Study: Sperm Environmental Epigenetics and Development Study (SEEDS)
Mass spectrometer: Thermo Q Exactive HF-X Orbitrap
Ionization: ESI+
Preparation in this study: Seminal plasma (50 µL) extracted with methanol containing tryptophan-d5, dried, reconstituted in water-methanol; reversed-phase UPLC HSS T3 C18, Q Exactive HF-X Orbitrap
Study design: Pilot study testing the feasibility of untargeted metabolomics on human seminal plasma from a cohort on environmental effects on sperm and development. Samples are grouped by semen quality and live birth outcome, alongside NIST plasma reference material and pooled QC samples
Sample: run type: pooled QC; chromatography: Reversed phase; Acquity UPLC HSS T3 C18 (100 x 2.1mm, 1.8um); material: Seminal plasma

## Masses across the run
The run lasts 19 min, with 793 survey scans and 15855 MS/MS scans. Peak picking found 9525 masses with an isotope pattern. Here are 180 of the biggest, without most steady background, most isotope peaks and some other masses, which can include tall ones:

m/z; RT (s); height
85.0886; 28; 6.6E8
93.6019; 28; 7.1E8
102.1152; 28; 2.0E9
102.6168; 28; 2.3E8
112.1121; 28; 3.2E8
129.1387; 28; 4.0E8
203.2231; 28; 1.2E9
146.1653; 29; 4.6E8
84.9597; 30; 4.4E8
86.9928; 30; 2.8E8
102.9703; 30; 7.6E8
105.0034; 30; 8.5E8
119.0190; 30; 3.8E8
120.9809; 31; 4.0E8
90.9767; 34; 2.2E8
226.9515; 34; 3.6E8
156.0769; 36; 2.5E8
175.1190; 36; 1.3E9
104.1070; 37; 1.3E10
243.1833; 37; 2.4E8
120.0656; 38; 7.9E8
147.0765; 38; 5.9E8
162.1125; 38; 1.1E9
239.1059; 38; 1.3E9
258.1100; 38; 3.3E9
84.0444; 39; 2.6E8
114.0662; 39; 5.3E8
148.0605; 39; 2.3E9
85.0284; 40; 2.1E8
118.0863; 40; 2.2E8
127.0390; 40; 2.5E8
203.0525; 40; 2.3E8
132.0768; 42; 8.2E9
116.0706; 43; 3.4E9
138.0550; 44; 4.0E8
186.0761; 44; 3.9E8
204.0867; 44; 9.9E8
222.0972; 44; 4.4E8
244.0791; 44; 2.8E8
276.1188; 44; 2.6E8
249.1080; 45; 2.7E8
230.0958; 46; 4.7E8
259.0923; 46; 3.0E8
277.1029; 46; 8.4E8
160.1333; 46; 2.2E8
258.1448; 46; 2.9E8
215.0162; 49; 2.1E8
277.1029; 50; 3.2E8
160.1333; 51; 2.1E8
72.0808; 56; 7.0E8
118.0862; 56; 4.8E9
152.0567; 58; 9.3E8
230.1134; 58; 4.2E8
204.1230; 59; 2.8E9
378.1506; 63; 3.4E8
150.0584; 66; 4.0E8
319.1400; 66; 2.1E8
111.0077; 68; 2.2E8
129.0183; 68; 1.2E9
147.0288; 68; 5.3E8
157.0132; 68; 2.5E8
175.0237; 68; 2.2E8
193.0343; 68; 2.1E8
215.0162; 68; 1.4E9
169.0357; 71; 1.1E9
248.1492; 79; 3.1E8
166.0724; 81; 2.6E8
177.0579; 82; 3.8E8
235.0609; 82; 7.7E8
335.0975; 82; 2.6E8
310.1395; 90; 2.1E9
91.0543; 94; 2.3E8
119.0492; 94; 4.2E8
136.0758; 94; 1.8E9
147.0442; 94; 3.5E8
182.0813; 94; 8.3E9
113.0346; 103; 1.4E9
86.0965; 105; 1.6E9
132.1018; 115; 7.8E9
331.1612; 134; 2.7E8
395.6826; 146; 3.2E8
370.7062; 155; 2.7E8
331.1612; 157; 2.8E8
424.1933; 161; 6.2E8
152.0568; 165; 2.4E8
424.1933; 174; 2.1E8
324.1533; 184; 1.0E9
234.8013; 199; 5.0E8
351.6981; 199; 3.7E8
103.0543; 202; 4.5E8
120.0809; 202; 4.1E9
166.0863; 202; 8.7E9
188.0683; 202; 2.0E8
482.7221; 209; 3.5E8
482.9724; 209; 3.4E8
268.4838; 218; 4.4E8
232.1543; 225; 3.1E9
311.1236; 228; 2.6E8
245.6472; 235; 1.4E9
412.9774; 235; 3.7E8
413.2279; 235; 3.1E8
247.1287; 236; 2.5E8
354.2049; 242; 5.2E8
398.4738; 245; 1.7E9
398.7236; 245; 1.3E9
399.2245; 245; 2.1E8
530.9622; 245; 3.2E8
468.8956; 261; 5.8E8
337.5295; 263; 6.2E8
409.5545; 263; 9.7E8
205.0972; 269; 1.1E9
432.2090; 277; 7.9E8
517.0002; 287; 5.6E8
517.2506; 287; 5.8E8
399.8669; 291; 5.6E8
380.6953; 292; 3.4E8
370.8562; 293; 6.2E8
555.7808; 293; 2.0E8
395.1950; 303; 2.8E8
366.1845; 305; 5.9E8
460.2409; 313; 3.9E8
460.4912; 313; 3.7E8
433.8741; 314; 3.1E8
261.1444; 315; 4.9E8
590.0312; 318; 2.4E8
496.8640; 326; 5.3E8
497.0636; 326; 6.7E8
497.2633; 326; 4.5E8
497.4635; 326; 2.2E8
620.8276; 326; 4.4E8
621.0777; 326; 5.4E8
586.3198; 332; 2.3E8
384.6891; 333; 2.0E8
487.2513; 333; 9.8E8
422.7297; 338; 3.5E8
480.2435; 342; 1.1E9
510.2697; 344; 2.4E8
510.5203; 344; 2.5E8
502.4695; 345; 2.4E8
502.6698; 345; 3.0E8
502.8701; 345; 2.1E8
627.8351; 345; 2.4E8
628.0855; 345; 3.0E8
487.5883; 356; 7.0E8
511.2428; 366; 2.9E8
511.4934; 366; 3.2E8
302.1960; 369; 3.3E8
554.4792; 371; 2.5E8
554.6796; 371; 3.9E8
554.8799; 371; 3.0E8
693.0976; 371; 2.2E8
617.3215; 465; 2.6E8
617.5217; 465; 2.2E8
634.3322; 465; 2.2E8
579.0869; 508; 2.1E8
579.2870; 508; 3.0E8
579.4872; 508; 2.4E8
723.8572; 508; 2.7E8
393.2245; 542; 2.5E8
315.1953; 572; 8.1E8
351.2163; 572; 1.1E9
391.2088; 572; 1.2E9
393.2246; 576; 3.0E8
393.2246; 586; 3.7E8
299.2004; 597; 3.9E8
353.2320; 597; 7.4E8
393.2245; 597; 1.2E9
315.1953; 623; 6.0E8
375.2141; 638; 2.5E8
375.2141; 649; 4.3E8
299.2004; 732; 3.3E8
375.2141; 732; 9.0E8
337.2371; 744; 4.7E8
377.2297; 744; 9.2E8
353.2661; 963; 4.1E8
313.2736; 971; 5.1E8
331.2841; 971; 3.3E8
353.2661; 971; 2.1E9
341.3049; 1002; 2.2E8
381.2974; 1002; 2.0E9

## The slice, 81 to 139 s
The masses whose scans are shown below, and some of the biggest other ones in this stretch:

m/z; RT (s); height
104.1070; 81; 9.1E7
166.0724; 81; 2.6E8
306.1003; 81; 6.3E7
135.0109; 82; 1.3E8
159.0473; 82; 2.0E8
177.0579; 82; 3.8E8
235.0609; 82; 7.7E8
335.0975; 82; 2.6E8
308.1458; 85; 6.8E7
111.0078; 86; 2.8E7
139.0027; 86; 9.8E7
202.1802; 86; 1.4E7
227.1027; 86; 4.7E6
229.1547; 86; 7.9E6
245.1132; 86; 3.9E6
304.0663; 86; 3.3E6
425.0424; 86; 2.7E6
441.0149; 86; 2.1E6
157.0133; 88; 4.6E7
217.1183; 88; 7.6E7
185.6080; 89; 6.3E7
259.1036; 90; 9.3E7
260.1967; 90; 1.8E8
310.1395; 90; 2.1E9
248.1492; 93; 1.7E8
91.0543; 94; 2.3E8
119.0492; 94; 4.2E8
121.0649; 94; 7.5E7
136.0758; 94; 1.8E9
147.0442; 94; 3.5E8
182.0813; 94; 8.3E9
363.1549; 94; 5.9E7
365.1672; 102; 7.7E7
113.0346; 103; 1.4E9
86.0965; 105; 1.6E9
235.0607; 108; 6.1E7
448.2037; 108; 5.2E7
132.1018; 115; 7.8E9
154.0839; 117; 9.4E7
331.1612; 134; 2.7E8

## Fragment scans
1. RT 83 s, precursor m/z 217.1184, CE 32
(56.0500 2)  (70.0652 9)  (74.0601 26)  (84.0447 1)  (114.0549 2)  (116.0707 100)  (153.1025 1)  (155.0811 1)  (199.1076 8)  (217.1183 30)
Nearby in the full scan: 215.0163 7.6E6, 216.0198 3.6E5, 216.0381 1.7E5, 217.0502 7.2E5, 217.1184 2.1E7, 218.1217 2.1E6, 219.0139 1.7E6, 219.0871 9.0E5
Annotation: Neutral formula C9H16N2O4 ([M+H]+); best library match H-thr-pro-oh, SMILES CC(O)C(N)C(=O)N1CCCC1C(=O)O.
Peaks: 56.0500 C3H6N+; 70.0652 C4H8N+ pyrrolinium (proline/pyrrolidine immonium); 74.0601 C3H8NO+; 84.0447 C4H6NO+; 114.0549 C5H8NO2+ (piece *N1CCCC1C(=O)O); 116.0707 C5H10NO2+ (piece *N1CCCC1C(=O)O); 153.1025 C8H13N2O+ loss of CH2O2 + H2O; 155.0811 C7H11N2O2+ loss of C2H6O2; 199.1076 C9H15N2O3+ loss of H2O; 217.1183 precursor

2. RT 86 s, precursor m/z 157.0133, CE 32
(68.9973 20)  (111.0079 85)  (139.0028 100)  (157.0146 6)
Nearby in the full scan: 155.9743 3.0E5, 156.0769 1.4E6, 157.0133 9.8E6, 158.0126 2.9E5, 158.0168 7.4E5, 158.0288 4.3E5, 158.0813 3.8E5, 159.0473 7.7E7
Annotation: C6H5O5+; most likely C6H4O5 as [M+H]+. No structure assigned. Estimated probability 0.92.
Possible structures (probability): 2-hydroxy-6-oxopyran-4-carboxylic acid, O=C(O)c1cc(O)oc(=O)c1 as [M+H]+: 0.10; Citric acid, O=C(O)CC(O)(CC(=O)O)C(=O)O as [M+H-2H2O]+: 0.08; 4-hydroxy-6-oxopyran-3-carboxylic acid, O=C(O)c1coc(=O)cc1O as [M+H]+: 0.07; none of these: 0.75
Peaks: 68.9973 C3HO2+ loss of C3H4O3; 111.0079 C5H3O3+ loss of CH2O2; 157.0146 precursor

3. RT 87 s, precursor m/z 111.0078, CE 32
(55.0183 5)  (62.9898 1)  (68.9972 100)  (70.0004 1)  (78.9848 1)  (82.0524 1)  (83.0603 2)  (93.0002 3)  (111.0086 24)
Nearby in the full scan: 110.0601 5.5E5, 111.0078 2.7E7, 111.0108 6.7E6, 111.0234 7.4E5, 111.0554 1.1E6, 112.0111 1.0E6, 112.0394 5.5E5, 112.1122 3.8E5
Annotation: Elutes with scan 2, whose fragments include this mass, so it may be a piece broken off in the ion source. Without that clue: Tentative composition C5H3O3+. Estimated probability 0.78.
Peaks: 55.0183 C3H3O+ loss of C2O2; 68.9972 C3HO2+ loss of C2H2O; 111.0086 precursor

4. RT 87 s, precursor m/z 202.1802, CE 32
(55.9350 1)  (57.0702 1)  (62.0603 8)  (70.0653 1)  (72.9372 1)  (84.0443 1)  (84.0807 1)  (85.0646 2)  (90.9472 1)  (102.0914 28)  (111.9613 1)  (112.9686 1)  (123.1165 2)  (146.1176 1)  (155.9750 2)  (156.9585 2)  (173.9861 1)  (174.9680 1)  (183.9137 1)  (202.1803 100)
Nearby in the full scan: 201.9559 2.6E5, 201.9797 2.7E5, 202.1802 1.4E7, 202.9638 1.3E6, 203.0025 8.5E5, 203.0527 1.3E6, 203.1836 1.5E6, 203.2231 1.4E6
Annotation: Likely 4-Hydroxy-1-(2-hydroxyethyl)-2,2,6,6-tetramethylpiperidine, CC1(C)CC(O)CC(C)(C)N1CCO (C11H23NO2, [M+H]+). Estimated probability 0.77.
Possible structures for C11H23NO2 [M+H]+ (probability): 4-Hydroxy-1-(2-hydroxyethyl)-2,2,6,6-tetramethylpiperidine, CC1(C)CC(O)CC(C)(C)N1CCO: 0.77; 1-(2-hydroxyethyl)-2,2,5,6-tetramethylpiperidin-4-ol, CC1C(O)CC(C)(C)N(CCO)C1C: 0.04; 1-(2-hydroxyethyl)-2,2,5,5-tetramethylpiperidin-4-ol, CC1(C)CN(CCO)C(C)(C)CC1O: 0.04; none of these: 0.15
Peaks: 62.0603 C2H8NO+; 85.0646 C5H9O+; 102.0914 C5H12NO+; 123.1165 C9H15+; 146.1176 C7H16NO2+ loss of C4H8; 202.1803 precursor

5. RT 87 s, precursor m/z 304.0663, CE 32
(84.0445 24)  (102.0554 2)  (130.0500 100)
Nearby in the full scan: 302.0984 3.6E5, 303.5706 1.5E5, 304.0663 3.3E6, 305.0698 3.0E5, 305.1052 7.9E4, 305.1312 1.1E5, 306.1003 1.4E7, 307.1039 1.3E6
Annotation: Tentative composition C11H14NO9+. Estimated probability 0.83.
Peaks: 84.0445 C4H6NO+; 130.0500 C5H8NO3+

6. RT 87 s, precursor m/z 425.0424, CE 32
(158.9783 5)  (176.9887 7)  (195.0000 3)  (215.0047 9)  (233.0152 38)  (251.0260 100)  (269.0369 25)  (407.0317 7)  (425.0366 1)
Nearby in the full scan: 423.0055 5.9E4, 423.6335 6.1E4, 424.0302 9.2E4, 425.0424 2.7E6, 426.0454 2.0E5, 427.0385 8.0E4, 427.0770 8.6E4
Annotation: Formula candidates: C11H13N4O14+ 0.57; C21H14O8P+ 0.40. If right, neutral C11H12N4O14, [M+H]+. Under C11H13N4O14+: fragments: 407.0317 C11H11N4O13+, 269.0369 C5H9N4O9+, 251.0260 C5H7N4O8+, 233.0152 C5H5N4O7+, 215.0047 C5H3N4O6+. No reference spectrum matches.

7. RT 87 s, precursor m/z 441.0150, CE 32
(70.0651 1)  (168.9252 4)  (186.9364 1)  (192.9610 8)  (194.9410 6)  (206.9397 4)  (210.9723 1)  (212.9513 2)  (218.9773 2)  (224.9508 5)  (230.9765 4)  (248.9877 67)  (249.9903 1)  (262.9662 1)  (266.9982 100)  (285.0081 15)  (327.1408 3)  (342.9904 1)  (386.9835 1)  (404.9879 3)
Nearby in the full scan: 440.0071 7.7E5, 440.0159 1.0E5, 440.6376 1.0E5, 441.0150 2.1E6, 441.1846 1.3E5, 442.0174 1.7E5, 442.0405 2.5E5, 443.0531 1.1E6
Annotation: Reads as inorganic or metal-containing ion. Estimated probability 0.80.

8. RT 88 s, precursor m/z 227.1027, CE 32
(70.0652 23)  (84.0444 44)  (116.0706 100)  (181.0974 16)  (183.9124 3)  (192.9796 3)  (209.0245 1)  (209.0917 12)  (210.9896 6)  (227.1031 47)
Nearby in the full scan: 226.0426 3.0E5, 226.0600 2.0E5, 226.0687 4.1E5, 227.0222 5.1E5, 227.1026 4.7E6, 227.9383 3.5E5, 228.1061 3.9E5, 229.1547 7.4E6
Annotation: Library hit: PyroGlu-Pro; C10H14N2O4; [M+H]+; O=C1CCC(C(=O)N2CCCC2C(=O)O)N1.
Peaks: 70.0652 C4H8N+ pyrrolinium (proline/pyrrolidine immonium); 84.0444 C4H6NO+ (piece *C1CCC(=O)N1); 116.0706 C5H10NO2+; 181.0974 C9H13N2O2+ loss of CH2O2; 209.0917 C10H13N2O3+ loss of H2O; 227.1031 precursor

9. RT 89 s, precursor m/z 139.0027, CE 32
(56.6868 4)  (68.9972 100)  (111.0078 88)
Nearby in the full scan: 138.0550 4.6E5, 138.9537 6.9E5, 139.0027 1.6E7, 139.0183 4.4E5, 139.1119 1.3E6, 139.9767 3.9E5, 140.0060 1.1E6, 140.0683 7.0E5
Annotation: Comes out with scan 2, and the two masses fit one molecule, C6H4O5, as [M+H]+ there and [M+H-H2O]+ here. That would make the ion C6H3O4+.
Possible structures for C6H4O5 [M+H-H2O]+ (probability): 2-hydroxy-6-oxopyran-4-carboxylic acid, O=C(O)c1cc(O)oc(=O)c1: 0.05; 4-hydroxy-6-oxopyran-3-carboxylic acid, O=C(O)c1coc(=O)cc1O: 0.05; 4-hydroxy-6-oxopyran-2-carboxylic acid, O=C(O)c1cc(O)cc(=O)o1: 0.04; none of these: 0.86
Peaks: 68.9972 C3HO2+ loss of C3H2O2; 111.0078 C5H3O3+ loss of CO

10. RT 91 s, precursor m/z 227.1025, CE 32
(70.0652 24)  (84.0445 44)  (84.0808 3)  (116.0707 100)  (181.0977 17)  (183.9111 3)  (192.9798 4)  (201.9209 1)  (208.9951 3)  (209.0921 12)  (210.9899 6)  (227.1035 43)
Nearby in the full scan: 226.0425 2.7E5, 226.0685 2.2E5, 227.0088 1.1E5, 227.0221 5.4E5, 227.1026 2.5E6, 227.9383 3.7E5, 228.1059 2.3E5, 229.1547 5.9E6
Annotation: [M+H]+ of PyroGlu-Pro (C10H14N2O4); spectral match. O=C1CCC(C(=O)N2CCCC2C(=O)O)N1.
Peaks: 70.0652 C4H8N+ pyrrolinium (proline/pyrrolidine immonium); 84.0445 C4H6NO+ (piece *C1CCC(=O)N1); 84.0808 C5H10N+; 116.0707 C5H10NO2+; 181.0977 C9H13N2O2+ loss of CH2O2; 209.0921 C10H13N2O3+ loss of H2O; 227.1035 precursor

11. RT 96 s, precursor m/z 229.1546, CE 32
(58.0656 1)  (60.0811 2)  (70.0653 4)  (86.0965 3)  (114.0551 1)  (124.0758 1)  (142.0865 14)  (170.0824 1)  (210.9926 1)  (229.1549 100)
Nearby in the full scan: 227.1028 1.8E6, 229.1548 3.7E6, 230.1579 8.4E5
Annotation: Ion formula C11H21N2O3+; adduct and structure open. Estimated probability 0.99.
Peaks: 58.0656 C3H8N+; 60.0811 C3H10N+; 70.0653 C4H8N+; 86.0965 C5H12N+; 114.0551 C5H8NO2+; 124.0758 C7H10NO+; 142.0865 C7H12NO2+ loss of C4H9NO; 229.1549 precursor

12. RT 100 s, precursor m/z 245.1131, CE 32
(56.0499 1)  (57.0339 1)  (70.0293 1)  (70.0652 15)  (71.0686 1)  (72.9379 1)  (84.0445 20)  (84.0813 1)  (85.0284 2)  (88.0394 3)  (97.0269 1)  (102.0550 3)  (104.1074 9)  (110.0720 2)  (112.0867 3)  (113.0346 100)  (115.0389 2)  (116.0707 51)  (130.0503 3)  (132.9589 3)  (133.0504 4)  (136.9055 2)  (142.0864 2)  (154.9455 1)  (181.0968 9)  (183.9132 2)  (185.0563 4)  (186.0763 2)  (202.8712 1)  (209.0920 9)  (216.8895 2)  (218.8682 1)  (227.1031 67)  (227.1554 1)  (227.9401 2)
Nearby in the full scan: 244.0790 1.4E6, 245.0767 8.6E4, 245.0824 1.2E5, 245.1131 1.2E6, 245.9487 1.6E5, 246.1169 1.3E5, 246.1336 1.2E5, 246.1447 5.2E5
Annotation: [M+H]+ of C10H16N2O5; a weak lead is Glu-Pro, NC(CCC(=O)O)C(=O)N1CCCC1C(=O)O or something close to it. Estimated probability 0.63. Likely class: Carboxylic acids and derivatives.
Peaks: 70.0652 C4H8N+; 84.0445 C4H6NO+; 104.1074 C5H14NO+; 113.0346 C4H5N2O2+; 116.0707 C5H10NO2+; 133.0504 C5H9O4+; 181.0968 C9H13N2O2+ loss of CH2O2 + H2O; 185.0563 C7H9N2O4+ loss of C3H8O; 209.0920 C10H13N2O3+ loss of 2 H2O; 227.1031 C10H15N2O4+ loss of H2O

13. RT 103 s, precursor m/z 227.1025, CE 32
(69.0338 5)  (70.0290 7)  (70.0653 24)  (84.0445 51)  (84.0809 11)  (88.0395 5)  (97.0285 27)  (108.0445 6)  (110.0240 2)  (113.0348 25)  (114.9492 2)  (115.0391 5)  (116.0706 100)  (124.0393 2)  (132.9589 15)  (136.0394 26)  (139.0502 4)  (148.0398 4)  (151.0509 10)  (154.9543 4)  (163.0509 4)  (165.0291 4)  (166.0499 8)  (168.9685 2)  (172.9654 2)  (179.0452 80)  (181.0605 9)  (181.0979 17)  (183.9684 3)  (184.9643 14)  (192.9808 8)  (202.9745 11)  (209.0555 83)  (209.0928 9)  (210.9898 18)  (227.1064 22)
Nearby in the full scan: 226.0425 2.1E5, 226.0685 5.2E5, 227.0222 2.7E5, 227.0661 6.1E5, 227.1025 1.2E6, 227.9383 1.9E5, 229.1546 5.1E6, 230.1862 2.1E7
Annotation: Comes out with scan 12, and together they fit one molecule, C10H16N2O5, as [M+H]+ there and [M+H-H2O]+ here. Going by this scan only: [M+H]+ of C10H14N2O4; a weak lead is PyroGlu-Pro, O=C1CCC(C(=O)N2CCCC2C(=O)O)N1 or something close to it. Estimated probability 0.50. The spectrum may be mixed.
Peaks: 69.0338 C4H5O+; 70.0290 C3H4NO+; 70.0653 C4H8N+; 84.0445 C4H6NO+; 84.0809 C5H10N+; 88.0395 C3H6NO2+; 97.0285 C5H5O2+; 108.0445 C6H6NO+; 113.0348 C4H5N2O2+; 116.0706 C5H10NO2+; 136.0394 C7H6NO2+ loss of C3H9NO2; 148.0398 C8H6NO2+; 151.0509 C7H7N2O2+ loss of C3H8O2; 163.0509 C8H7N2O2+; 165.0291 C7H5N2O3+; 166.0499 C8H8NO3+ loss of C2H7NO; 179.0452 C8H7N2O3+; 181.0605 C8H9N2O3+ loss of C2H6O; 181.0979 C9H13N2O2+ loss of CH2O2; 209.0928 C10H13N2O3+ loss of H2O

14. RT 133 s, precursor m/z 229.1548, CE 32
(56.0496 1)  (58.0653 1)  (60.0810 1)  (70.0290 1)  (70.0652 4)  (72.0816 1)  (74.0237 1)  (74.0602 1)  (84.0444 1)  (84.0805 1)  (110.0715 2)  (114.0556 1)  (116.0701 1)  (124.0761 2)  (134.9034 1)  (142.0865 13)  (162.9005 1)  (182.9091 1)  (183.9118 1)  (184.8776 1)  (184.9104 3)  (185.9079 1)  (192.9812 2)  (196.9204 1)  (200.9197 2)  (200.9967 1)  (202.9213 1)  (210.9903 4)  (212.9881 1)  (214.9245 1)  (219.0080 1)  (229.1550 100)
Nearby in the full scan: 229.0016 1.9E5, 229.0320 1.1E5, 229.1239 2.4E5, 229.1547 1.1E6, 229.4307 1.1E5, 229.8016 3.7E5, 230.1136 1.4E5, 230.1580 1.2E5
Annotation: Tentatively Tmap, CC(C(=O)N1CCCC1C(=O)[O-])[N+](C)(C)C (C11H21N2O3, [M]+). Estimated probability 0.68. The spectrum may be mixed.
Possible structures for C11H20N2O3 [M]+ (probability): Tmap, CC(C(=O)N1CCCC1C(=O)[O-])[N+](C)(C)C: 0.68; none of these: 0.32
Peaks: 56.0496 C3H6N+; 58.0653 C3H8N+; 60.0810 C3H10N+; 70.0290 C3H4NO+; 70.0652 C4H8N+; 72.0816 C4H10N+; 74.0237 C2H4NO2+; 74.0602 C3H8NO+; 84.0444 C4H6NO+; 84.0805 C5H10N+; 114.0556 C5H8NO2+; 116.0701 C5H10NO2+; 124.0761 C7H10NO+; 142.0865 C7H12NO2+ loss of C4H9NO; 229.1550 precursor

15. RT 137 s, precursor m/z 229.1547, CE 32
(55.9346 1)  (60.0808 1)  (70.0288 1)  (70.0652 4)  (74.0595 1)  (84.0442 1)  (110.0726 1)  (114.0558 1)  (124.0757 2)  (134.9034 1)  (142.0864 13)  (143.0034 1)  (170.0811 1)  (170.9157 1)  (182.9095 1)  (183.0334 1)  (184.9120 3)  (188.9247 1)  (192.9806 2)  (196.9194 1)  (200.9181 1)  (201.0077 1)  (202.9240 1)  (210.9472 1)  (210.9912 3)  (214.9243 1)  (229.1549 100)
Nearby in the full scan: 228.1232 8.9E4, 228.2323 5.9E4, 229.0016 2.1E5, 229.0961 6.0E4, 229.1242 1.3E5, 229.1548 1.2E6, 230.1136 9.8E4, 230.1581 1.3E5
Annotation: Tentatively Tmap, CC(C(=O)N1CCCC1C(=O)[O-])[N+](C)(C)C (C11H21N2O3, [M]+). Estimated probability 0.69.
Possible structures for C11H20N2O3 [M]+ (probability): Tmap, CC(C(=O)N1CCCC1C(=O)[O-])[N+](C)(C)C: 0.69; none of these: 0.31
Peaks: 60.0808 C3H10N+; 70.0288 C3H4NO+; 70.0652 C4H8N+; 74.0595 C3H8NO+; 84.0442 C4H6NO+; 114.0558 C5H8NO2+; 124.0757 C7H10NO+; 142.0864 C7H12NO2+ loss of C4H9NO; 170.0811 C8H12NO3+ loss of C3H9N; 229.1549 precursor

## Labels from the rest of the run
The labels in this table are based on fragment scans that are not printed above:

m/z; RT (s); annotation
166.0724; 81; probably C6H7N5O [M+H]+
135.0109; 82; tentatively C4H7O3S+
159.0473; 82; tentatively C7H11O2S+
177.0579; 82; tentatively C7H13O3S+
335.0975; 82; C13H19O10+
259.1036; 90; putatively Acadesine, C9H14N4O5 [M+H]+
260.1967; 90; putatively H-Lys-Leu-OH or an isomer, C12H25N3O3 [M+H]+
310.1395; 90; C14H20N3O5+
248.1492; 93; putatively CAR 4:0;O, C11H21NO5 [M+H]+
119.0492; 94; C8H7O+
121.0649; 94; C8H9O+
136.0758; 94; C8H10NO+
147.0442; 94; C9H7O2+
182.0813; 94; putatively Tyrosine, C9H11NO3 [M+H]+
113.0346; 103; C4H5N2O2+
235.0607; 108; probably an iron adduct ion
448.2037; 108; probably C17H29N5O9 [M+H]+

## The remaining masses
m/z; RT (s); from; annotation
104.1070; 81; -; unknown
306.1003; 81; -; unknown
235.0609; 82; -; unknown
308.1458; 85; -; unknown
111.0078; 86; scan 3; tentatively C5H3O3+
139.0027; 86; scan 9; C6H3O4+
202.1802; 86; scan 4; likely 4-Hydroxy-1-(2-hydroxyethyl)-2,2,6,6-tetramethylpiperidine, C11H23NO2 [M+H]+, usually a lab contaminant
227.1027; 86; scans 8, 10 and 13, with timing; putatively PyroGlu-Pro, C10H14N2O4 [M+H]+, though it may just be [M+H-H2O]+ of the molecule that gives 245.1132 (tentatively Glu-Pro or an isomer)
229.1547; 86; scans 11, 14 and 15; tentatively Tmap, C11H21N2O3 [M]+ (the spectrum may be mixed)
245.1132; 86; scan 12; tentatively Glu-Pro or an isomer, C10H16N2O5 [M+H]+
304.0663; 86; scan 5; tentatively C11H14NO9+
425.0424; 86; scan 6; unknown
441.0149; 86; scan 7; probably an inorganic or metal-containing ion
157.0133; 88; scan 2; probably C6H4O5 [M+H]+
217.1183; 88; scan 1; putatively H-thr-pro-oh, C9H16N2O4 [M+H]+
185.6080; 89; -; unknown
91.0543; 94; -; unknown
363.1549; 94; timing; probably [2M+H]+ of the molecule that gives 182.0813 (putatively Tyrosine)
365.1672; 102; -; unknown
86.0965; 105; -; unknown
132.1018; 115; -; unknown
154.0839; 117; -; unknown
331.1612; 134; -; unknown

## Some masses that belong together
- At 94 s, 2 masses probably come from one molecule, putatively Tyrosine (C9H11NO3): 182.0813 [M+H]+ and 363.1549 [2M+H]+.